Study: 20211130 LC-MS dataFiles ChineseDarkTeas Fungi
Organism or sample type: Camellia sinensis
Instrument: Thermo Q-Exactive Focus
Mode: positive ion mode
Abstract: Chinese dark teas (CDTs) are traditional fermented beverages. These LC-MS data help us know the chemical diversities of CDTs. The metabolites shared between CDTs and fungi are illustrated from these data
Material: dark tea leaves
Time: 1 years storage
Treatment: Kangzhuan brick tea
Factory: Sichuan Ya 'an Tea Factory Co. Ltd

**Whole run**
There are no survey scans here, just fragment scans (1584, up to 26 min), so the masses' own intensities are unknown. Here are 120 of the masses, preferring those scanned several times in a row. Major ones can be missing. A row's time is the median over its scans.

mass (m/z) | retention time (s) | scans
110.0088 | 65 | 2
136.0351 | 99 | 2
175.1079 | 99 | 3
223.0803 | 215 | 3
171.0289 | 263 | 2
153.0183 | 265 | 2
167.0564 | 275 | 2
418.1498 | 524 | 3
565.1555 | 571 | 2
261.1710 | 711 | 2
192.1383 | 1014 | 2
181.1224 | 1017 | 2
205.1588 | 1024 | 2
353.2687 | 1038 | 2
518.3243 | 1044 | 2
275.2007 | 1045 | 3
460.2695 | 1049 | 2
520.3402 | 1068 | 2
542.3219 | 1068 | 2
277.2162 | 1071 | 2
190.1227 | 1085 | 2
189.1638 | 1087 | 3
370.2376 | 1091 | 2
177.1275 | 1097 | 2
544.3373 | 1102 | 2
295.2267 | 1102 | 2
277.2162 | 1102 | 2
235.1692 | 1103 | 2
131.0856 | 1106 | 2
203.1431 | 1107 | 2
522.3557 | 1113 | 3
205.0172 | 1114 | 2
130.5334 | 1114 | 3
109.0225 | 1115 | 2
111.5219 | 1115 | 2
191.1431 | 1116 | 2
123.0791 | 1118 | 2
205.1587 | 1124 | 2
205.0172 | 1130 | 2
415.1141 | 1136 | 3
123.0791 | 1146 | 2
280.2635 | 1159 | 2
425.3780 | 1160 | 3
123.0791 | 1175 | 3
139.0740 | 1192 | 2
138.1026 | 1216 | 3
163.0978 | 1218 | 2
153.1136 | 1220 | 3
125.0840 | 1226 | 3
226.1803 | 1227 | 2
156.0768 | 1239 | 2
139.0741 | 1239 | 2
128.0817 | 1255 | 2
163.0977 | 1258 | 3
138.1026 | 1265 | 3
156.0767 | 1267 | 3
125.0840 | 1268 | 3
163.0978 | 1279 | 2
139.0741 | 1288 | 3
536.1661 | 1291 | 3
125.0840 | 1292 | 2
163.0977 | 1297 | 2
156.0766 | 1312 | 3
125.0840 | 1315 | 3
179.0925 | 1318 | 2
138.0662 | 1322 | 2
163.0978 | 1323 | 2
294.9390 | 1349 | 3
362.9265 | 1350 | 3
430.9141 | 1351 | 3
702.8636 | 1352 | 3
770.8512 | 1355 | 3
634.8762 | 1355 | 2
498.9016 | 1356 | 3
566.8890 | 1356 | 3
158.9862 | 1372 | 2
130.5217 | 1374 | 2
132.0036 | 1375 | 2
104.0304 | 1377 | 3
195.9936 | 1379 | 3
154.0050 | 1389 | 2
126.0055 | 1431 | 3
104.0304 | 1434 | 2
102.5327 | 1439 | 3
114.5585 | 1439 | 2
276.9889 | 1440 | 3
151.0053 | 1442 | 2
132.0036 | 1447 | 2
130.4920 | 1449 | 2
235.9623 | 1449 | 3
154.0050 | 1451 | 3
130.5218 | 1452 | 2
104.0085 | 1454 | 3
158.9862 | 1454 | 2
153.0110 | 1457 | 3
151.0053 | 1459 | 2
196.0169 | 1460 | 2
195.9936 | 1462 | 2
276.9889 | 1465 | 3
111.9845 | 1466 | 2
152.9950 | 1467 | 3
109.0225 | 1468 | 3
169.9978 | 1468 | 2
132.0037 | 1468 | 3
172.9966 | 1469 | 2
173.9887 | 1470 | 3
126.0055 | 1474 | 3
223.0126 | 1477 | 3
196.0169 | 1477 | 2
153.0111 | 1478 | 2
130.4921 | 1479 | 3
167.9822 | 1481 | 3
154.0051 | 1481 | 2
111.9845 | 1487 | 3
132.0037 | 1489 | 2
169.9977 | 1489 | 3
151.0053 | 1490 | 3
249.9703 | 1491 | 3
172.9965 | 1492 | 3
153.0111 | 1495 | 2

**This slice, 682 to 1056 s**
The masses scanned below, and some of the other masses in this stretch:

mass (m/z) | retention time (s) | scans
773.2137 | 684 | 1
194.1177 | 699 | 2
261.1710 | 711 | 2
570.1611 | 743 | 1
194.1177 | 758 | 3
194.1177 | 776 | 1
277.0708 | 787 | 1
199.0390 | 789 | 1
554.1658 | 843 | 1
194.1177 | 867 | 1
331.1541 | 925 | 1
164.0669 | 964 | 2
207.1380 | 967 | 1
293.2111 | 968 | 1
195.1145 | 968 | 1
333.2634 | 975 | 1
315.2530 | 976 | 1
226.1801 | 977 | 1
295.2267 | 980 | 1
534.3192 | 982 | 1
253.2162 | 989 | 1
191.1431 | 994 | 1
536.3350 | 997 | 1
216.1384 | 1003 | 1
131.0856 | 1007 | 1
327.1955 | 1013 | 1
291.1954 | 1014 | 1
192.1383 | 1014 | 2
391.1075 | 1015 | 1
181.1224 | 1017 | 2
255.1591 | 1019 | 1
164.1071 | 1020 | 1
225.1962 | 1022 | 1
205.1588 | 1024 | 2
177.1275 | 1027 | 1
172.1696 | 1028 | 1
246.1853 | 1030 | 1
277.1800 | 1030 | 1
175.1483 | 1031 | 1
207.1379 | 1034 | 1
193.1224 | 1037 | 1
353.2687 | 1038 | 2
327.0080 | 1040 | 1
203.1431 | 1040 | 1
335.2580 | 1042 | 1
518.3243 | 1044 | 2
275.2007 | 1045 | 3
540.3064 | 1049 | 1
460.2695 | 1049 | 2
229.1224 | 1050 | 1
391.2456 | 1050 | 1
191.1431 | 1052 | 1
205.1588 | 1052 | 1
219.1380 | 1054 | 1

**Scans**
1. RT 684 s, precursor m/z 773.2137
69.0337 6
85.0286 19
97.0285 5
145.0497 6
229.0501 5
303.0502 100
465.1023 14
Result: C33H41O21+; most likely C33H40O21 as [M+H]+. No structure assigned. Confidence 0.97. Likely class: Flavonoids.
Possible structures for C33H40O21 [M+H]+ (probability):
- 0.08 CC1OC(OC2C(Oc3c(-c4ccc(O)c(O)c4)oc4cc(OC5OC(CO)C(O)C(O)C5O)cc(O)c4c3=O)OC(CO)C(O)C2O)C(O)C(O)C1O
- 0.04 CC1OC(OCC2OC(Oc3c(-c4ccc(O)cc4)oc4cc(O)c(OC5OC(CO)C(O)C(O)C5O)c(O)c4c3=O)C(O)C(O)C2O)C(O)C(O)C1O
- 0.03 CC1OC(OCC2OC(Oc3cc(O)c4c(=O)c(OC5OC(CO)C(O)C(O)C5O)c(-c5ccc(O)c(O)c5)oc4c3)C(O)C(O)C2O)C(O)C(O)C1O
- 0.85 none of these
Annotated peaks:
- m/z 69.0337 C4H5O+
- m/z 85.0286 C4H5O2+
- m/z 97.0285 C5H5O2+
- m/z 145.0497 C6H9O4+
- m/z 229.0501 C13H9O4+
- m/z 303.0502 C15H11O7+
- m/z 465.1023 C21H21O12+

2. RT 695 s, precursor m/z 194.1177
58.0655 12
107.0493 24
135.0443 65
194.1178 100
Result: C11H16NO2+; most likely C11H16NO2 as [M]+. No structure assigned. Confidence 0.87.
Possible structures for C11H16NO2 [M]+ (probability):
- 0.52 (4-carboxyphenyl)methyl-trimethylazanium, C[N+](C)(C)Cc1ccc(C(=O)O)cc1
- 0.06 (3-carboxyphenyl)methyl-trimethylazanium, C[N+](C)(C)Cc1cccc(C(=O)O)c1
- 0.42 none of these
Annotated peaks:
- m/z 58.0655 C3H8N+
- m/z 107.0493 C7H7O+ (loss of C4H9NO)
- m/z 135.0443 C8H7O2+ (loss of C3H9N)
- m/z 194.1178 C11H16NO2+ (precursor)

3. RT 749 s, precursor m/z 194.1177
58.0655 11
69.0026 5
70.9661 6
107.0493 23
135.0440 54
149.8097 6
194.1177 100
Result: C11H16NO2+; most likely C11H16NO2 as [M]+. No structure assigned. Confidence 0.86.
Possible structures for C11H16NO2 [M]+ (probability):
- 0.51 (4-carboxyphenyl)methyl-trimethylazanium, C[N+](C)(C)Cc1ccc(C(=O)O)cc1
- 0.06 (3-carboxyphenyl)methyl-trimethylazanium, C[N+](C)(C)Cc1cccc(C(=O)O)c1
- 0.43 none of these
Annotated peaks:
- m/z 58.0655 C3H8N+
- m/z 107.0493 C7H7O+ (loss of C4H9NO)
- m/z 135.0440 C8H7O2+ (loss of C3H9N)
- m/z 194.1177 C11H16NO2+ (precursor)

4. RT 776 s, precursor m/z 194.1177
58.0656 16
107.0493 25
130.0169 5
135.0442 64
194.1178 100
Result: C11H16NO2+; most likely C11H16NO2 as [M]+. No structure assigned. Confidence 0.87.
Possible structures for C11H16NO2 [M]+ (probability):
- 0.52 (4-carboxyphenyl)methyl-trimethylazanium, C[N+](C)(C)Cc1ccc(C(=O)O)cc1
- 0.06 (3-carboxyphenyl)methyl-trimethylazanium, C[N+](C)(C)Cc1cccc(C(=O)O)c1
- 0.42 none of these
Annotated peaks:
- m/z 58.0656 C3H8N+
- m/z 107.0493 C7H7O+ (loss of C4H9NO)
- m/z 135.0442 C8H7O2+ (loss of C3H9N)
- m/z 194.1178 C11H16NO2+ (precursor)

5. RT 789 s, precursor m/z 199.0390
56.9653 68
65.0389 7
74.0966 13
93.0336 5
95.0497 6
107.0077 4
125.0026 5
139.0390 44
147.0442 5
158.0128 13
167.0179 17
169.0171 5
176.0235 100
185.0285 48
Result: Fragments with one fitting formula: 95.0497 C6H7O+, 93.0336 C6H5O+. Formula: undetermined. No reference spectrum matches.

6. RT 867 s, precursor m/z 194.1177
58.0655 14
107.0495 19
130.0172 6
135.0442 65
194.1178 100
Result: C11H16NO2+; most likely C11H16NO2 as [M]+. No structure assigned. Confidence 0.87.
Possible structures for C11H16NO2 [M]+ (probability):
- 0.52 (4-carboxyphenyl)methyl-trimethylazanium, C[N+](C)(C)Cc1ccc(C(=O)O)cc1
- 0.06 (3-carboxyphenyl)methyl-trimethylazanium, C[N+](C)(C)Cc1cccc(C(=O)O)c1
- 0.42 none of these
Annotated peaks:
- m/z 58.0655 C3H8N+
- m/z 107.0495 C7H7O+ (loss of C4H9NO)
- m/z 135.0442 C8H7O2+ (loss of C3H9N)
- m/z 194.1178 C11H16NO2+ (precursor)

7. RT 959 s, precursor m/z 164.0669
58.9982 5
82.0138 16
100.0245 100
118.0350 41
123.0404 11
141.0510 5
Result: Probably not a sample metabolite as such: magnesium adduct ion, MgC6H10N3O+. Confidence 0.56.

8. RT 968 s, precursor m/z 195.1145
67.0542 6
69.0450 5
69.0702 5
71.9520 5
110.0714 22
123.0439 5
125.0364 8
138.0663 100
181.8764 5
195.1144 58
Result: Best ion formula, uncertain: C8H20O3P+. This spectrum alone may not be enough to confirm it.

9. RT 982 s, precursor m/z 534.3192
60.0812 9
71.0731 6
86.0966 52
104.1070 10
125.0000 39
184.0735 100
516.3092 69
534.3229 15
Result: Likely the lipid PC 18:2 (C26H48NO8P, [M+H]+). Confidence 0.71.
Annotated peaks:
- m/z 60.0812 C3H10N+
- m/z 86.0966 C5H12N+
- m/z 104.1070 C5H14NO+
- m/z 125.0000 C2H6O4P+
- m/z 184.0735 C5H15NO4P+
- m/z 516.3092 C26H47NO7P+ (loss of H2O)
- m/z 534.3229 C26H49NO8P+ (precursor)

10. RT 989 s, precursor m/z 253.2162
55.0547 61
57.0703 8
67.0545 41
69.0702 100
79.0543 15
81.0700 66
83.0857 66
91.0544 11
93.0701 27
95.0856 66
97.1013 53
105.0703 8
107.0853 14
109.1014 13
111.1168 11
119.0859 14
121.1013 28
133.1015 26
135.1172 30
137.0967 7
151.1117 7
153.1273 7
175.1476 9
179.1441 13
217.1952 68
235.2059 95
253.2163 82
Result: A weak lead: FA 16:1;O, C16H30O3, [M+H-H2O]+. Confidence 0.65.
Annotated peaks:
- m/z 55.0547 C4H7+
- m/z 57.0703 C4H9+
- m/z 67.0545 C5H7+
- m/z 69.0702 C5H9+
- m/z 79.0543 C6H7+
- m/z 81.0700 C6H9+
- m/z 83.0857 C6H11+
- m/z 91.0544 C7H7+
- m/z 93.0701 C7H9+
- m/z 95.0856 C7H11+
- m/z 97.1013 C7H13+
- m/z 105.0703 C8H9+
- m/z 107.0853 C8H11+
- m/z 109.1014 C8H13+
- m/z 111.1168 C8H15+
- m/z 119.0859 C9H11+
- m/z 121.1013 C9H13+
- m/z 133.1015 C10H13+
- m/z 135.1172 C10H15+
- m/z 137.0967 C9H13O+
- m/z 151.1117 C10H15O+
- m/z 153.1273 C10H17O+
- m/z 175.1476 C13H19+
- m/z 179.1441 C12H19O+ (loss of C4H10O)
- m/z 217.1952 C16H25+ (loss of 2 H2O)
- m/z 235.2059 C16H27O+ (loss of H2O)
- m/z 253.2163 C16H29O2+ (precursor)

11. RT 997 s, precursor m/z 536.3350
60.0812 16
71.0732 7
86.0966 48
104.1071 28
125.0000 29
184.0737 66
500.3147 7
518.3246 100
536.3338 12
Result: A weak lead: LPC 18:2;O, C26H50NO8P, [M+H]+. Confidence 0.91.
Annotated peaks:
- m/z 60.0812 C3H10N+
- m/z 86.0966 C5H12N+
- m/z 104.1071 C5H14NO+
- m/z 125.0000 C2H6O4P+
- m/z 184.0737 C5H15NO4P+
- m/z 500.3147 C26H47NO6P+ (loss of 2 H2O)
- m/z 518.3246 C26H49NO7P+ (loss of H2O)
- m/z 536.3338 C26H51NO8P+ (precursor)

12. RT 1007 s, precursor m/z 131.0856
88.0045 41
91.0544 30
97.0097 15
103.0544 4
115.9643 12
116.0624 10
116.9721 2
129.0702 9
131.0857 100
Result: Best ion formula, uncertain: C10H11+.

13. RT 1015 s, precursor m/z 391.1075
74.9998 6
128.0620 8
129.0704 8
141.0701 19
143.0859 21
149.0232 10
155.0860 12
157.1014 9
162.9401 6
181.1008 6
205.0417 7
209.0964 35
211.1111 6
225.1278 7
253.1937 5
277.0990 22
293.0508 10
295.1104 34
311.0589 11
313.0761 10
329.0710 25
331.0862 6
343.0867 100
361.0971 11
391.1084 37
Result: Neutral losses: CH2O to 361.0971. Fragments with one fitting formula: 157.1014 C12H13+, 155.0860 C12H11+, 149.0232 C8H5O3+, 143.0859 C11H11+, 141.0701 C11H9+, 129.0704 C10H9+. Formula: undetermined. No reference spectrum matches.

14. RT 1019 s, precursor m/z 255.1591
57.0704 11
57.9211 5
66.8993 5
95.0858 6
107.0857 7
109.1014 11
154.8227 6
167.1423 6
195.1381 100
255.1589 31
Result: Best ion formula, uncertain: C14H23O4+. Confidence 0.81.
Annotated peaks:
- m/z 57.0704 C4H9+
- m/z 95.0858 C7H11+
- m/z 107.0857 C8H11+
- m/z 109.1014 C8H13+
- m/z 167.1423 C11H19O+ (loss of C3H4O3)
- m/z 195.1381 C12H19O2+ (loss of C2H4O2)
- m/z 255.1589 C14H23O4+ (precursor)

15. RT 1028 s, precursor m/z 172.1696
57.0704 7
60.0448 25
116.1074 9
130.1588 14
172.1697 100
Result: [M+H]+ of C10H21NO, probably N,N-Dibutylacetamide, CCCCN(CCCC)C(C)=O. Confidence 0.70.
Possible structures for C10H21NO [M+H]+ (probability):
- 0.70 N,N-Dibutylacetamide, CCCCN(CCCC)C(C)=O
- 0.30 none of these
Annotated peaks:
- m/z 57.0704 C4H9+
- m/z 60.0448 C2H6NO+
- m/z 116.1074 C6H14NO+ (loss of C4H8)
- m/z 130.1588 C8H20N+ (loss of C2H2O)
- m/z 172.1697 C10H22NO+ (precursor)

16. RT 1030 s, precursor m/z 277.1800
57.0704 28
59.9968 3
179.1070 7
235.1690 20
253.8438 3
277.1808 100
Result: C17H25O3+; most likely C17H24O3 as [M+H]+. No structure assigned. Confidence 0.78.
Annotated peaks:
- m/z 57.0704 C4H9+
- m/z 179.1070 C11H15O2+ (loss of C6H10O)
- m/z 235.1690 C15H23O2+ (loss of C2H2O)
- m/z 277.1808 C17H25O3+ (precursor)

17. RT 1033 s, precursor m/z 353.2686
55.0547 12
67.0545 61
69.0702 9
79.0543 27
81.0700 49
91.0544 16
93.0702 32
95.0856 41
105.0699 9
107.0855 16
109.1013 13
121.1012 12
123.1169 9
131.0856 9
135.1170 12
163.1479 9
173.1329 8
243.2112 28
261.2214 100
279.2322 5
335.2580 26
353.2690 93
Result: A weak lead: MG 18:3, C21H36O4, [M+H]+. Confidence 0.51.
Annotated peaks:
- m/z 55.0547 C4H7+
- m/z 67.0545 C5H7+
- m/z 69.0702 C5H9+
- m/z 79.0543 C6H7+
- m/z 81.0700 C6H9+
- m/z 91.0544 C7H7+
- m/z 93.0702 C7H9+
- m/z 95.0856 C7H11+
- m/z 105.0699 C8H9+
- m/z 107.0855 C8H11+
- m/z 109.1013 C8H13+
- m/z 121.1012 C9H13+
- m/z 123.1169 C9H15+
- m/z 131.0856 C10H11+
- m/z 135.1170 C10H15+
- m/z 163.1479 C12H19+
- m/z 173.1329 C13H17+
- m/z 243.2112 C18H27+
- m/z 261.2214 C18H29O+ (loss of C3H8O3)
- m/z 279.2322 C18H31O2+ (loss of C3H6O2)
- m/z 335.2580 C21H35O3+ (loss of H2O)
- m/z 353.2690 C21H37O4+ (precursor)

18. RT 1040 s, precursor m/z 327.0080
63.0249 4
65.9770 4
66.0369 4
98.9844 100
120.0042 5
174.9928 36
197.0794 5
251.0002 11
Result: Best ion formula, uncertain: C9H19Cl3O4P+. Confidence 0.80.
Possible structures for C9H18Cl3O4P [M+H]+ (probability):
- 0.38 Tris(2-chloropropyl) phosphate, CC(Cl)COP(=O)(OCC(C)Cl)OCC(C)Cl
- 0.17 Tris(1-chloro-2-propyl)phosphate, CC(CCl)OP(=O)(OC(C)CCl)OC(C)CCl
- 0.06 bis(1-chloropropan-2-yl) 2-chloropropyl phosphate, CC(Cl)COP(=O)(OC(C)CCl)OC(C)CCl
- 0.04 1-chloropropan-2-yl bis(2-chloropropyl) phosphate, CC(Cl)COP(=O)(OCC(C)Cl)OC(C)CCl
- 0.04 Tris(3-chloropropyl) phosphate, O=P(OCCCCl)(OCCCCl)OCCCCl
- 0.31 none of these

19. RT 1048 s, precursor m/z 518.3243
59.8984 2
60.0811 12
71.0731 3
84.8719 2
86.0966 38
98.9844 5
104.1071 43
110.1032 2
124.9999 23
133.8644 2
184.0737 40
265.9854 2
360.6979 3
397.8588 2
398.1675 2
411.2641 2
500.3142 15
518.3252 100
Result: lysophosphatidylcholine; LPC 18:3; C26H48NO7P; [M+H]+.
Annotated peaks:
- m/z 60.0811 C3H10N+
- m/z 86.0966 C5H12N+
- m/z 98.9844 H4O4P+
- m/z 104.1071 C5H14NO+
- m/z 124.9999 C2H6O4P+
- m/z 184.0737 C5H15NO4P+
- m/z 500.3142 C26H47NO6P+ (loss of H2O)
- m/z 518.3252 C26H49NO7P+ (precursor)

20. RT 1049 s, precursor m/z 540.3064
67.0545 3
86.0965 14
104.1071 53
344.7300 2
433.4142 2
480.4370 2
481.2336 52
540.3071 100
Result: Comes out with scan 19, and together they fit one molecule, C26H48NO7P, as [M+H]+ there and [M+Na]+ here. So this ion is probably C26H48NNaO7P+.
Annotated peaks:
- m/z 67.0545 C5H7+
- m/z 86.0965 C5H12N+
- m/z 104.1071 C5H14NO+
- m/z 481.2336 C23H39NaO7P+ (loss of C3H9N)
- m/z 540.3071 C26H48NNaO7P+ (precursor)

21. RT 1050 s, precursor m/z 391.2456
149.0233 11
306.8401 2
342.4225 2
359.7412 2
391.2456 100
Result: Best ion formula, uncertain: C21H36NaO5+. Confidence 0.68.
Possible structures for C21H36O5 [M+Na]+ (probability):
- 0.10 CCCCCCCc1ccc(OCCOCCOCCOCCO)cc1 (in silico)
- 0.03 OCCCCCCCCCc1ccc(OCCOCCOCCO)cc1 (in silico)
- 0.87 none of these
Annotated peaks:
- m/z 149.0233 C8H5O3+
- m/z 391.2456 C21H36NaO5+ (precursor)

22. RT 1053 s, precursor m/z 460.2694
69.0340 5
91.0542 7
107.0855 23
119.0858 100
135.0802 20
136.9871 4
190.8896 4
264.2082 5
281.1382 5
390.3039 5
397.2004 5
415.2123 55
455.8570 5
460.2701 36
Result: Best ion formula, uncertain: C26H38NO6+. This scan alone may not settle the call. Confidence 0.72.
Annotated peaks:
- m/z 69.0340 C4H5O+
- m/z 91.0542 C7H7+
- m/z 107.0855 C8H11+
- m/z 119.0858 C9H11+
- m/z 135.0802 C9H11O+
- m/z 281.1382 C15H21O5+
- m/z 397.2004 C24H29O5+
- m/z 415.2123 C24H31O6+ (loss of C2H7N)
- m/z 460.2701 C26H38NO6+ (precursor)

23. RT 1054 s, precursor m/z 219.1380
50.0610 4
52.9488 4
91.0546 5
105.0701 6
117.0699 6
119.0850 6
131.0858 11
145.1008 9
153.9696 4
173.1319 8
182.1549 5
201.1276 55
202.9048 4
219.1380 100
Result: [M+H]+ of C14H18O2; a weak lead is Pterosin B, Cc1cc2c(c(C)c1CCO)C(=O)C(C)C2 or something close to it. Confidence 0.60.
Possible structures for C14H18O2 [M+H]+ (probability):
- 0.44 Pterosin B, Cc1cc2c(c(C)c1CCO)C(=O)C(C)C2
- 0.03 5-ethyl-3-hydroxy-3,8-dimethyl-1,2-dihydroazulen-6-one, CCc1cc2c(c(C)cc1=O)CCC2(C)O
- 0.53 none of these
Annotated peaks:
- m/z 91.0546 C7H7+
- m/z 105.0701 C8H9+
- m/z 117.0699 C9H9+
- m/z 119.0850 C9H11+
- m/z 131.0858 C10H11+ (loss of C4H8O2)
- m/z 145.1008 C11H13+ (loss of C3H6O2)
- m/z 173.1319 C13H17+ (loss of CH2O2)
- m/z 201.1276 C14H17O+ (loss of H2O)
- m/z 219.1380 C14H19O2+ (precursor)

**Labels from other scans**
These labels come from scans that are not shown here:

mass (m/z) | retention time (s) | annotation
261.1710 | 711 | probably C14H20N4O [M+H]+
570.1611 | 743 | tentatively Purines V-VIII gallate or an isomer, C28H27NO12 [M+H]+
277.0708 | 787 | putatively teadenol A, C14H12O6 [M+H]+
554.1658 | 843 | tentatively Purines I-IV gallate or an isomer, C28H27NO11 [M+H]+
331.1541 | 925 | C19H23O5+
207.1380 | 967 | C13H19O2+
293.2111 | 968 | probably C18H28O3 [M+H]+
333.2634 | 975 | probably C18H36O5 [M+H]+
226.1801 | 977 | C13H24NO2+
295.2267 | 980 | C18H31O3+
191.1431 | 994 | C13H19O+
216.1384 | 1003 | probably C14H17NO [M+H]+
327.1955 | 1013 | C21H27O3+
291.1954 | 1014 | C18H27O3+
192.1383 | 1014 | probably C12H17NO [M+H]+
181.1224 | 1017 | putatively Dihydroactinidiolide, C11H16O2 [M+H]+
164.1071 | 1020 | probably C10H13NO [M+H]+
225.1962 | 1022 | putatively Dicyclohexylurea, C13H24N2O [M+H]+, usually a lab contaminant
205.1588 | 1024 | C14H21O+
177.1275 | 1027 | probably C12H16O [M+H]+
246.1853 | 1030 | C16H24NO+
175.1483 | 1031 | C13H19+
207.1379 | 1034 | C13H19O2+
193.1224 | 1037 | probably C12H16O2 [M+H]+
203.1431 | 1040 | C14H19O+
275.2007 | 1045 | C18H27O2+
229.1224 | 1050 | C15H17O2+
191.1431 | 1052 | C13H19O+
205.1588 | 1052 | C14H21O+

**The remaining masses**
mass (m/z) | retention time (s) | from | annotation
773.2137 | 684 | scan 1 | probably C33H40O21 [M+H]+
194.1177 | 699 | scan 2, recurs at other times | probably C11H16NO2 [M]+ (perhaps background, or a peak's tail)
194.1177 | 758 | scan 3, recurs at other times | probably C11H16NO2 [M]+ (perhaps background, or a peak's tail)
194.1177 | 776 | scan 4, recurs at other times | probably C11H16NO2 [M]+ (perhaps background, or a peak's tail)
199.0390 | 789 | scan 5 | unknown
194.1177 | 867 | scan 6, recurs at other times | probably C11H16NO2 [M]+ (perhaps background, or a peak's tail)
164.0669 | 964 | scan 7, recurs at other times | probably a magnesium adduct ion (perhaps background, or a peak's tail)
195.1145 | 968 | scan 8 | tentatively C8H20O3P+
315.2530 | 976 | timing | probably [M+H-H2O]+ of the molecule that gives 333.2634 (C18H36O5)
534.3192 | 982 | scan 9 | likely PC 18:2, C26H48NO8P [M+H]+
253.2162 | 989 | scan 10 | tentatively FA 16:1;O, C16H30O3 [M+H-H2O]+
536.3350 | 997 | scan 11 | tentatively LPC 18:2;O, C26H50NO8P [M+H]+
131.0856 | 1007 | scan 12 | tentatively C10H11+
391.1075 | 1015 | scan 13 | unknown
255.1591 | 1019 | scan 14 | tentatively C14H23O4+
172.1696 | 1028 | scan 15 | likely N,N-Dibutylacetamide, C10H21NO [M+H]+, usually a lab contaminant
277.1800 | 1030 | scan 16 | probably C17H24O3 [M+H]+
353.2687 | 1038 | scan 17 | tentatively MG 18:3, C21H36O4 [M+H]+
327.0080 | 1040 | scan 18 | tentatively C9H19Cl3O4P+
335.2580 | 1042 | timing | probably [M+H-H2O]+ of the molecule that gives 353.2687 (tentatively MG 18:3)
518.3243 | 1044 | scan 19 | LPC 18:3, C26H48NO7P [M+H]+
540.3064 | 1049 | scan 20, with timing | probably [M+Na]+ of the molecule that gives 518.3243 (LPC 18:3)
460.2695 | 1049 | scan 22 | tentatively C26H38NO6+
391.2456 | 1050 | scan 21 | tentatively C21H36NaO5+
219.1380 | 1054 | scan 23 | tentatively Pterosin B or an isomer, C14H18O2 [M+H]+

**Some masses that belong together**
- At 975 s, 2 masses probably come from one molecule, C18H36O5: 333.2634 [M+H]+ and 315.2530 [M+H-H2O]+.
- At 1038 s, 2 masses probably come from one molecule, tentatively MG 18:3 (C21H36O4): 353.2687 [M+H]+ and 335.2580 [M+H-H2O]+.
- At 1044 s, 2 masses probably come from one molecule, LPC 18:3 (C26H48NO7P): 518.3243 [M+H]+ and 540.3064 [M+Na]+.